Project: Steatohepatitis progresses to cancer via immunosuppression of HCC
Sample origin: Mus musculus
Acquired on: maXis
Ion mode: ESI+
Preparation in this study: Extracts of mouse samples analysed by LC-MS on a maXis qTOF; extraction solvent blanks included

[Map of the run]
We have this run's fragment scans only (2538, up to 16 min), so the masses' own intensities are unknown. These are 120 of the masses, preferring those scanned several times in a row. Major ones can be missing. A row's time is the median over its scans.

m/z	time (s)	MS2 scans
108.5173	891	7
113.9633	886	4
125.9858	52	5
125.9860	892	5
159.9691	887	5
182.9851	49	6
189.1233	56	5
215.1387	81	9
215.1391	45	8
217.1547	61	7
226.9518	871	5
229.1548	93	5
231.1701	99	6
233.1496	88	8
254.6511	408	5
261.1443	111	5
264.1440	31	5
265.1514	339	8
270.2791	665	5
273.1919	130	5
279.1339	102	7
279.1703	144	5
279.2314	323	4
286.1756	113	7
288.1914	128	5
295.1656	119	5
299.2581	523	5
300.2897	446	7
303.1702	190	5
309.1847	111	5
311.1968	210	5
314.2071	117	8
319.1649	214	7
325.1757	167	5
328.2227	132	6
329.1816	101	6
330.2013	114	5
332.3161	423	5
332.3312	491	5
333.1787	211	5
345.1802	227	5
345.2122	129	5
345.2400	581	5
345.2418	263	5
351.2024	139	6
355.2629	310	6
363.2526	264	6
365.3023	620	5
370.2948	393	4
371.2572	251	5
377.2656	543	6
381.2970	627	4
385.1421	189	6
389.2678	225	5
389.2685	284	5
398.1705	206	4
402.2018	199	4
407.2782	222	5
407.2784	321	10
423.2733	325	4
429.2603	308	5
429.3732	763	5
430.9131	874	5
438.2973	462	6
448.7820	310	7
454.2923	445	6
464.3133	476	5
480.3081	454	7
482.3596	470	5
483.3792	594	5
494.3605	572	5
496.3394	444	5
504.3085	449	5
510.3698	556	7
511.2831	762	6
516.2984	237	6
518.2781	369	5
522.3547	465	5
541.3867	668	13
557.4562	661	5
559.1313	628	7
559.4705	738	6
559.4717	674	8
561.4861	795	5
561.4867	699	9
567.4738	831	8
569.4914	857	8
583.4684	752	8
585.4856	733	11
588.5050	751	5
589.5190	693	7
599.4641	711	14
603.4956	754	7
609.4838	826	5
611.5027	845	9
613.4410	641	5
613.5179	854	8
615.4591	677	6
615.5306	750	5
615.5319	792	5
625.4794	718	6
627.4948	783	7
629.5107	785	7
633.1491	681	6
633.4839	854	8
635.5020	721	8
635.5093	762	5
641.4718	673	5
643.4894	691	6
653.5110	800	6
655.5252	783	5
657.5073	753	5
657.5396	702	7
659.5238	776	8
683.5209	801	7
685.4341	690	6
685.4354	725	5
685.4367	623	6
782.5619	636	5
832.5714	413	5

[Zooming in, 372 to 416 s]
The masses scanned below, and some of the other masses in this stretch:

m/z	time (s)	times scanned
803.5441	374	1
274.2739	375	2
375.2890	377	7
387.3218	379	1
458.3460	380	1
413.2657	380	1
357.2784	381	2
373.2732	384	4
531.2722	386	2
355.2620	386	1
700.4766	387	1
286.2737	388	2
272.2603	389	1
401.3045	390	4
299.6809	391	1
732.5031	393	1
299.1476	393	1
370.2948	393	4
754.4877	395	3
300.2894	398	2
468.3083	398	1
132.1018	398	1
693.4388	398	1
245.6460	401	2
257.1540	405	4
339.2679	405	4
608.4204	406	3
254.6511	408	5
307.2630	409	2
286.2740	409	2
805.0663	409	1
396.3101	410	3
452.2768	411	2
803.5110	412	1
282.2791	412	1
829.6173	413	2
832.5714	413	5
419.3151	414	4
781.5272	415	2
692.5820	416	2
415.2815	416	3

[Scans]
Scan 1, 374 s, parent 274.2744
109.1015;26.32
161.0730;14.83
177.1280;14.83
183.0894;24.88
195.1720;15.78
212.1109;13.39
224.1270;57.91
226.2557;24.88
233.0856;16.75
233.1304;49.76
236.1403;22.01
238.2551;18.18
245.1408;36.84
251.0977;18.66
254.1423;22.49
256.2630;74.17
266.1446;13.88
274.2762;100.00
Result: Mass differences fit H2O to 256.2630. No confident formula. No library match.

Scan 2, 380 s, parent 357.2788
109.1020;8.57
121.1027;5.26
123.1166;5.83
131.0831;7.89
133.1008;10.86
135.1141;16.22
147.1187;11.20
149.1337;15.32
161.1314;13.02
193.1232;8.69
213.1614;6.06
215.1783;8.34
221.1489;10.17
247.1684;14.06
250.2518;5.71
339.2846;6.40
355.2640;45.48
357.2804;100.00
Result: By mass alone: 133.1008 C10H13+, 123.1166 C9H15+. No confident formula. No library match.

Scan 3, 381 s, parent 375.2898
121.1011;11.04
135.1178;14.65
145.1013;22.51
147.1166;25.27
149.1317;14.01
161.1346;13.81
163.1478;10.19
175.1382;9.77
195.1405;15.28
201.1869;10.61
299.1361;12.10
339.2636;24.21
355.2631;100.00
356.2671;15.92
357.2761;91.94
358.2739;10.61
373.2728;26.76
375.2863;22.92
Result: Tentative composition C24H39O3+.

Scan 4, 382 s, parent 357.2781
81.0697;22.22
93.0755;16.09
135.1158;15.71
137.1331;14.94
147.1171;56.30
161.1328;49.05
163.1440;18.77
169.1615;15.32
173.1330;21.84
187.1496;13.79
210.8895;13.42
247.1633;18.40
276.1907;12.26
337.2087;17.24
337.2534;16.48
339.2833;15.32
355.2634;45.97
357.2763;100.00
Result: Tentative composition C24H37O2+.

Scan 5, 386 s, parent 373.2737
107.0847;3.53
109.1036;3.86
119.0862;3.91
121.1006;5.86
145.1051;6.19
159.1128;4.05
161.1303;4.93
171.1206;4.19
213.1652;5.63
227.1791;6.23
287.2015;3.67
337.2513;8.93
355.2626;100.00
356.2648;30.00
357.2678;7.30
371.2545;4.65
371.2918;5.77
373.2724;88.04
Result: Likely formula C24H36O3 ([M+H]+, ion C24H37O3+). Estimated probability 0.79.
Fragment ions: m/z 373.2724 C24H37O3+ (precursor) | m/z 355.2626 C24H35O2+ loss of H2O | m/z 337.2513 C24H33O+ loss of 2 H2O | m/z 227.1791 C17H23+ | m/z 121.1006 C9H13+

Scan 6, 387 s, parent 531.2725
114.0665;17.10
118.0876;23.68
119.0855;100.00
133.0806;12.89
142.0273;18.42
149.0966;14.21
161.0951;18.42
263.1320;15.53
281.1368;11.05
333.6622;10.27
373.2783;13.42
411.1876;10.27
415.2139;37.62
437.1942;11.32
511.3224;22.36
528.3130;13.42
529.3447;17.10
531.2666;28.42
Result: By mass alone: 161.0951 C11H13O+, 119.0855 C9H11+. No confident formula. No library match.

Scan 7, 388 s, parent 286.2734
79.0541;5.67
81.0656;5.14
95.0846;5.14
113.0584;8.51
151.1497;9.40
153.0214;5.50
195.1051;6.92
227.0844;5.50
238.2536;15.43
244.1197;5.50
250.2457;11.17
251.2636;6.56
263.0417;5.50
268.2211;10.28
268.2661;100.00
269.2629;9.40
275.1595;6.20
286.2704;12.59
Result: Ion formula C17H36NO2+; adduct and structure open.

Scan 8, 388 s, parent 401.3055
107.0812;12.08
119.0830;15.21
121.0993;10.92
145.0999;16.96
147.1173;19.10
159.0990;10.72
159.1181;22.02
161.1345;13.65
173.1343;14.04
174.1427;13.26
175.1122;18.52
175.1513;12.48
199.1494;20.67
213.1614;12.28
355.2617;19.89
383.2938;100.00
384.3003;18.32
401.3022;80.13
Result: Tentative composition C26H41O3+. Estimated probability 0.82.
Fragment ions: m/z 401.3022 C26H41O3+ (precursor) | m/z 384.3003 C26H40O2+• | m/z 383.2938 C26H39O2+ loss of H2O | m/z 355.2617 C24H35O2+ loss of C2H6O | m/z 175.1122 C12H15O+ | m/z 147.1173 C11H15+ | m/z 145.0999 C11H13+

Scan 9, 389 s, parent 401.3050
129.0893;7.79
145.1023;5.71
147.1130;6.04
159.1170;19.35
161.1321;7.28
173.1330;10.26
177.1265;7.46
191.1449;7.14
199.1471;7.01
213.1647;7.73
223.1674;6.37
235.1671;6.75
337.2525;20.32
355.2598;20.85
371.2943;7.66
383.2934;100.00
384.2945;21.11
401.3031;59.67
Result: Ion formula C26H41O3+; adduct and structure open. A better scan would help confirm this. Estimated probability 0.97.
Fragment ions: m/z 401.3031 C26H41O3+ (precursor) | m/z 383.2934 C26H39O2+ loss of H2O | m/z 371.2943 C25H39O2+ loss of CH2O | m/z 337.2525 C24H33O+ | m/z 199.1471 C15H19+ | m/z 177.1265 C12H17O+ | m/z 161.1321 C12H17+ | m/z 159.1170 C12H15+

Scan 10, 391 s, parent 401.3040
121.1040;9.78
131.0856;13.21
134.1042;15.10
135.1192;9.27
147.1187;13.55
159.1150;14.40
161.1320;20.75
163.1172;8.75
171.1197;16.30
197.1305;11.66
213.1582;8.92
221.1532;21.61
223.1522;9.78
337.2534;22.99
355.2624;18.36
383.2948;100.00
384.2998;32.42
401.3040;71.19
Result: Ion formula C26H41O3+; adduct and structure open.

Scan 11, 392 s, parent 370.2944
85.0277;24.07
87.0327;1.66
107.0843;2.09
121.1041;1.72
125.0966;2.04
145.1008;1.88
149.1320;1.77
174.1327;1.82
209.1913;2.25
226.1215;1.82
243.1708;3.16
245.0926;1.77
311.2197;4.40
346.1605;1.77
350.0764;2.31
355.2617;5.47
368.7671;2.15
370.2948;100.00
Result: Ion formula C21H40NO4+; adduct and structure open. Estimated probability 0.94.
Fragment ions: m/z 370.2948 C21H40NO4+ (precursor) | m/z 149.1320 C11H17+ | m/z 145.1008 C11H13+ | m/z 125.0966 C8H13O+ | m/z 107.0843 C8H11+ | m/z 85.0277 C4H5O2+

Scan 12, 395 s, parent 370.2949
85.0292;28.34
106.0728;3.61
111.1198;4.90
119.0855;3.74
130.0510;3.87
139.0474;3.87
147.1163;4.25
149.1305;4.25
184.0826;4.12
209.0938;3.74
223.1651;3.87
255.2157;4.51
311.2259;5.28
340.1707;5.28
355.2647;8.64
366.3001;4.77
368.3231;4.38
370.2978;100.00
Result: By mass alone: 147.1163 C11H15+, 119.0855 C9H11+. No confident formula. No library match.

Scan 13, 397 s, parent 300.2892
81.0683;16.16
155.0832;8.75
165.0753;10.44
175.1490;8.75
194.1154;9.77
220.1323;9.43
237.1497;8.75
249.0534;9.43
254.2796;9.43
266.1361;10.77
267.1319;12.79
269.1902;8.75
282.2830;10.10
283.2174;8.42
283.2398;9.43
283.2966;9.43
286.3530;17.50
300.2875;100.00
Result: No confident formula. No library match.

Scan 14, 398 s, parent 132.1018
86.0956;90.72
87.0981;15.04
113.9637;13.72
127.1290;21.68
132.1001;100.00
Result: [M+H]+ of C6H13NO2; a weak lead is Leucine, CC(C)CC(N)C(=O)O or something close to it. Estimated probability 0.61. Class: Carboxylic acids and derivatives.
Fragment ions: m/z 132.1001 C6H14NO2+ (precursor) | m/z 86.0956 C5H12N+ loss of CH2O2

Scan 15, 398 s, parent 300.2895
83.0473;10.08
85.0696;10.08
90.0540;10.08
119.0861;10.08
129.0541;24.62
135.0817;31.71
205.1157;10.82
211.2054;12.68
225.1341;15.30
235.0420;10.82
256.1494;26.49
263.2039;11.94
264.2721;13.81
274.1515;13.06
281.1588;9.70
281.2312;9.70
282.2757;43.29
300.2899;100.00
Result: Tentative composition C18H38NO2+.

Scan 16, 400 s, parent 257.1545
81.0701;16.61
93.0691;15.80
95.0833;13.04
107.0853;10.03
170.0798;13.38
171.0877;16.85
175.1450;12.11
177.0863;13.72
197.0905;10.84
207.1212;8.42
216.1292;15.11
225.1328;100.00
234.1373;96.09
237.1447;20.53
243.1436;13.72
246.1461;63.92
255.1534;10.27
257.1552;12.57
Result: By mass alone: 107.0853 C8H11+, 93.0691 C7H9+, 81.0701 C6H9+. No confident formula. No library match.

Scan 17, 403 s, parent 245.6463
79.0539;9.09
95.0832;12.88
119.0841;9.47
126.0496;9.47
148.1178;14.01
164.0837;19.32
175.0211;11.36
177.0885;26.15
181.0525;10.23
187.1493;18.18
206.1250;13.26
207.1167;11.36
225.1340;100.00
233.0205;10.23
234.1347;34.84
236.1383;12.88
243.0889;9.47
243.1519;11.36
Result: No confident formula. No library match.

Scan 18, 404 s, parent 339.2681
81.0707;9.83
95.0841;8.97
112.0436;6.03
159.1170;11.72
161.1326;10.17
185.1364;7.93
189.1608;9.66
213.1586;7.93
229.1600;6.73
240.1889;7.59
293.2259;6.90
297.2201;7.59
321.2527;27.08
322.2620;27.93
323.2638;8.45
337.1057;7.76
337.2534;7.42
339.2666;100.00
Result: Tentative composition C24H35O+. A better scan would help confirm this.

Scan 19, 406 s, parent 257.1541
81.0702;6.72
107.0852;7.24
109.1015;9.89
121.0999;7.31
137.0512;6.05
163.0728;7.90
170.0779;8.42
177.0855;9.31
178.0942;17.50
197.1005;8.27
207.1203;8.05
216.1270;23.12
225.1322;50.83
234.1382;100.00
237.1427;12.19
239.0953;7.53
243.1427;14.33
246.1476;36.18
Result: By mass alone: 107.0852 C8H11+, 81.0702 C6H9+. No confident formula. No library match.

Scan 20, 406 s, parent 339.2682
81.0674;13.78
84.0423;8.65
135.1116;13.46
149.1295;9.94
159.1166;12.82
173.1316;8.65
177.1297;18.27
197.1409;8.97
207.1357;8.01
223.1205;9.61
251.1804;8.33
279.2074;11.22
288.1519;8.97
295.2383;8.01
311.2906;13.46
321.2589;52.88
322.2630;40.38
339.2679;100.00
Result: Tentative composition C24H35O+. A better scan would help confirm this.

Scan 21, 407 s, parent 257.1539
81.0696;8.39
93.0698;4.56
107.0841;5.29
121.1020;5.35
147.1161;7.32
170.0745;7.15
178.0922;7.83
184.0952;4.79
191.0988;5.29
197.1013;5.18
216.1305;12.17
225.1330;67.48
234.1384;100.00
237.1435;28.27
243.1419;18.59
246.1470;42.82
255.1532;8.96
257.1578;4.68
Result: By mass alone: 147.1161 C11H15+, 81.0696 C6H9+. No confident formula. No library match.

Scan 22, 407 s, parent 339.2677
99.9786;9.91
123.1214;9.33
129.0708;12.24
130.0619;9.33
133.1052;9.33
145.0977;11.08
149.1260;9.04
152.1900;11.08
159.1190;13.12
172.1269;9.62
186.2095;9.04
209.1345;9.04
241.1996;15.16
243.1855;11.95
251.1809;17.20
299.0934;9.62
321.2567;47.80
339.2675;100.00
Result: Tentative composition C24H35O+. A better scan would help confirm this.

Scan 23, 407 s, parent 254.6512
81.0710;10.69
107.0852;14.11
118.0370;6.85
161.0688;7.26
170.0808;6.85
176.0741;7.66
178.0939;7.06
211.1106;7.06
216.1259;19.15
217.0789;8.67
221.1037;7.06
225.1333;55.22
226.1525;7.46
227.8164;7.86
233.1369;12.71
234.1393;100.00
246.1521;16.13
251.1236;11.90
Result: No confident formula. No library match.

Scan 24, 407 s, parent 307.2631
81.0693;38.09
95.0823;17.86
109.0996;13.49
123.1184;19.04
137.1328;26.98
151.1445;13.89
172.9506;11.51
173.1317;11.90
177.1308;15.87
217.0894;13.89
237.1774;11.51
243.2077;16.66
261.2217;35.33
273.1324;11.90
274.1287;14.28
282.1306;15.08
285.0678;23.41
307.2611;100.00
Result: Likely the lipid FA 18:3 ethyl ester (C20H34O2, [M+H]+). Some main peaks are unassigned, so the spectrum may be mixed.

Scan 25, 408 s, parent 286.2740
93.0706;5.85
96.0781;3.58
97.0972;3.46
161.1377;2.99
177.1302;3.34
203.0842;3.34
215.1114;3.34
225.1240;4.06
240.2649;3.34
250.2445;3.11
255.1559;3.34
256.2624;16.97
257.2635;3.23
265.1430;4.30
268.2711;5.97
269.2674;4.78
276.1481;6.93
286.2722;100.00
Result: Likely formula C17H35NO2 ([M+H]+, ion C17H36NO2+).

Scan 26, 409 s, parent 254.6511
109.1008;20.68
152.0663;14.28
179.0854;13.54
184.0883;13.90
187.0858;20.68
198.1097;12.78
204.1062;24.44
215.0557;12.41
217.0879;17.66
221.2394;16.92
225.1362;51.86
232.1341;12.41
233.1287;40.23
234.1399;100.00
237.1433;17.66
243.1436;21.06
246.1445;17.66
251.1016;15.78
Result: No confident formula. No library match.

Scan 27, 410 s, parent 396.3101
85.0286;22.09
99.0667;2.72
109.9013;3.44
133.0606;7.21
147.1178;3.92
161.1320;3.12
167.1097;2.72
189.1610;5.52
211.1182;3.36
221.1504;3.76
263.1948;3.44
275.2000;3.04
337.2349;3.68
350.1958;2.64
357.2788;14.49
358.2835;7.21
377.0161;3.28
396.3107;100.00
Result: Tentative composition C23H42NO4+.

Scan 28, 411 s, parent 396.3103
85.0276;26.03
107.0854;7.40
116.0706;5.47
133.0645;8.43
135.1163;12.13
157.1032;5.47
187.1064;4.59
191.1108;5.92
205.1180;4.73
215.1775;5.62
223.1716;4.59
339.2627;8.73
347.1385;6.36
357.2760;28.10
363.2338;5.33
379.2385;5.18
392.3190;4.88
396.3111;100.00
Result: Tentative composition C23H42NO4+.

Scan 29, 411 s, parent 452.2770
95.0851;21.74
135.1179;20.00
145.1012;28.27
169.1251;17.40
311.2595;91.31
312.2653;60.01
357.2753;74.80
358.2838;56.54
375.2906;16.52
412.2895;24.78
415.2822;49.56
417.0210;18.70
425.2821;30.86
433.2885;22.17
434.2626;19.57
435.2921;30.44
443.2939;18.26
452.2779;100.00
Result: Ion formula C21H43NO7P+; adduct and structure open. A better scan would help confirm this.

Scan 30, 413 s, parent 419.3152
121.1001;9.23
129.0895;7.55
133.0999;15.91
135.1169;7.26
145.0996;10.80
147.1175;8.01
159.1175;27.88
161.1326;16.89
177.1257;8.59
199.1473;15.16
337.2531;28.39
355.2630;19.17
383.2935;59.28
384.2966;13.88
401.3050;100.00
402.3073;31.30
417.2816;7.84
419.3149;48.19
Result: Likely formula C26H42O4 ([M+H]+, ion C26H43O4+). Estimated probability 0.89. Class: Steroids and steroid derivatives.
Fragment ions: m/z 419.3149 C26H43O4+ (precursor) | m/z 401.3050 C26H41O3+ loss of H2O | m/z 383.2935 C26H39O2+ loss of 2 H2O | m/z 355.2630 C24H35O2+ | m/z 199.1473 C15H19+ | m/z 161.1326 C12H17+ | m/z 135.1169 C10H15+ | m/z 133.0999 C10H13+ | m/z 121.1001 C9H13+

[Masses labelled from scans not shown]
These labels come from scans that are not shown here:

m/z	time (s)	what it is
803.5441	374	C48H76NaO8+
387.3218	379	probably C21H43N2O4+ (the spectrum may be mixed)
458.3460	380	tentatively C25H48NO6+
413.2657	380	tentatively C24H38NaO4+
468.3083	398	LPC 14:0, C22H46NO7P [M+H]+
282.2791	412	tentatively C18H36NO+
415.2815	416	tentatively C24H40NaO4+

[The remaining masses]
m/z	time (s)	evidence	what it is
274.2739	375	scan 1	no label
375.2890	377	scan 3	tentatively C24H39O3+
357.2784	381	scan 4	tentatively C24H37O2+
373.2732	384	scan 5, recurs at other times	probably C24H36O3 [M+H]+ (perhaps background, or a peak's tail)
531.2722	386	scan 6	no label
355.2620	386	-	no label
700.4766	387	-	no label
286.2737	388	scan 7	probably C17H36NO2+
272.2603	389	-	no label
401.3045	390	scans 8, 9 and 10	tentatively C26H41O3+
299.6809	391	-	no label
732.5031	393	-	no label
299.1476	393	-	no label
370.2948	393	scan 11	C21H40NO4+
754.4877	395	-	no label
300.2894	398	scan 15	tentatively C18H38NO2+
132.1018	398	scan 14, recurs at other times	tentatively Leucine or an isomer, C6H13NO2 [M+H]+ (perhaps background, or a peak's tail)
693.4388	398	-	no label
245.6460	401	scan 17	no label
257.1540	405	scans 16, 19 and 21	no label
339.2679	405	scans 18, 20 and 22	tentatively C24H35O+
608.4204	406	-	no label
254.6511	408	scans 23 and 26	no label
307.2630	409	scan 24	likely FA 18:3 ethyl ester, C20H34O2 [M+H]+ (the spectrum may be mixed)
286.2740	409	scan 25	probably C17H35NO2 [M+H]+
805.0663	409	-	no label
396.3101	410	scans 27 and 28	tentatively C23H42NO4+
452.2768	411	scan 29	probably C21H43NO7P+
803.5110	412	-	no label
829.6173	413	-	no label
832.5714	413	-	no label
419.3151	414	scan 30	probably C26H42O4 [M+H]+
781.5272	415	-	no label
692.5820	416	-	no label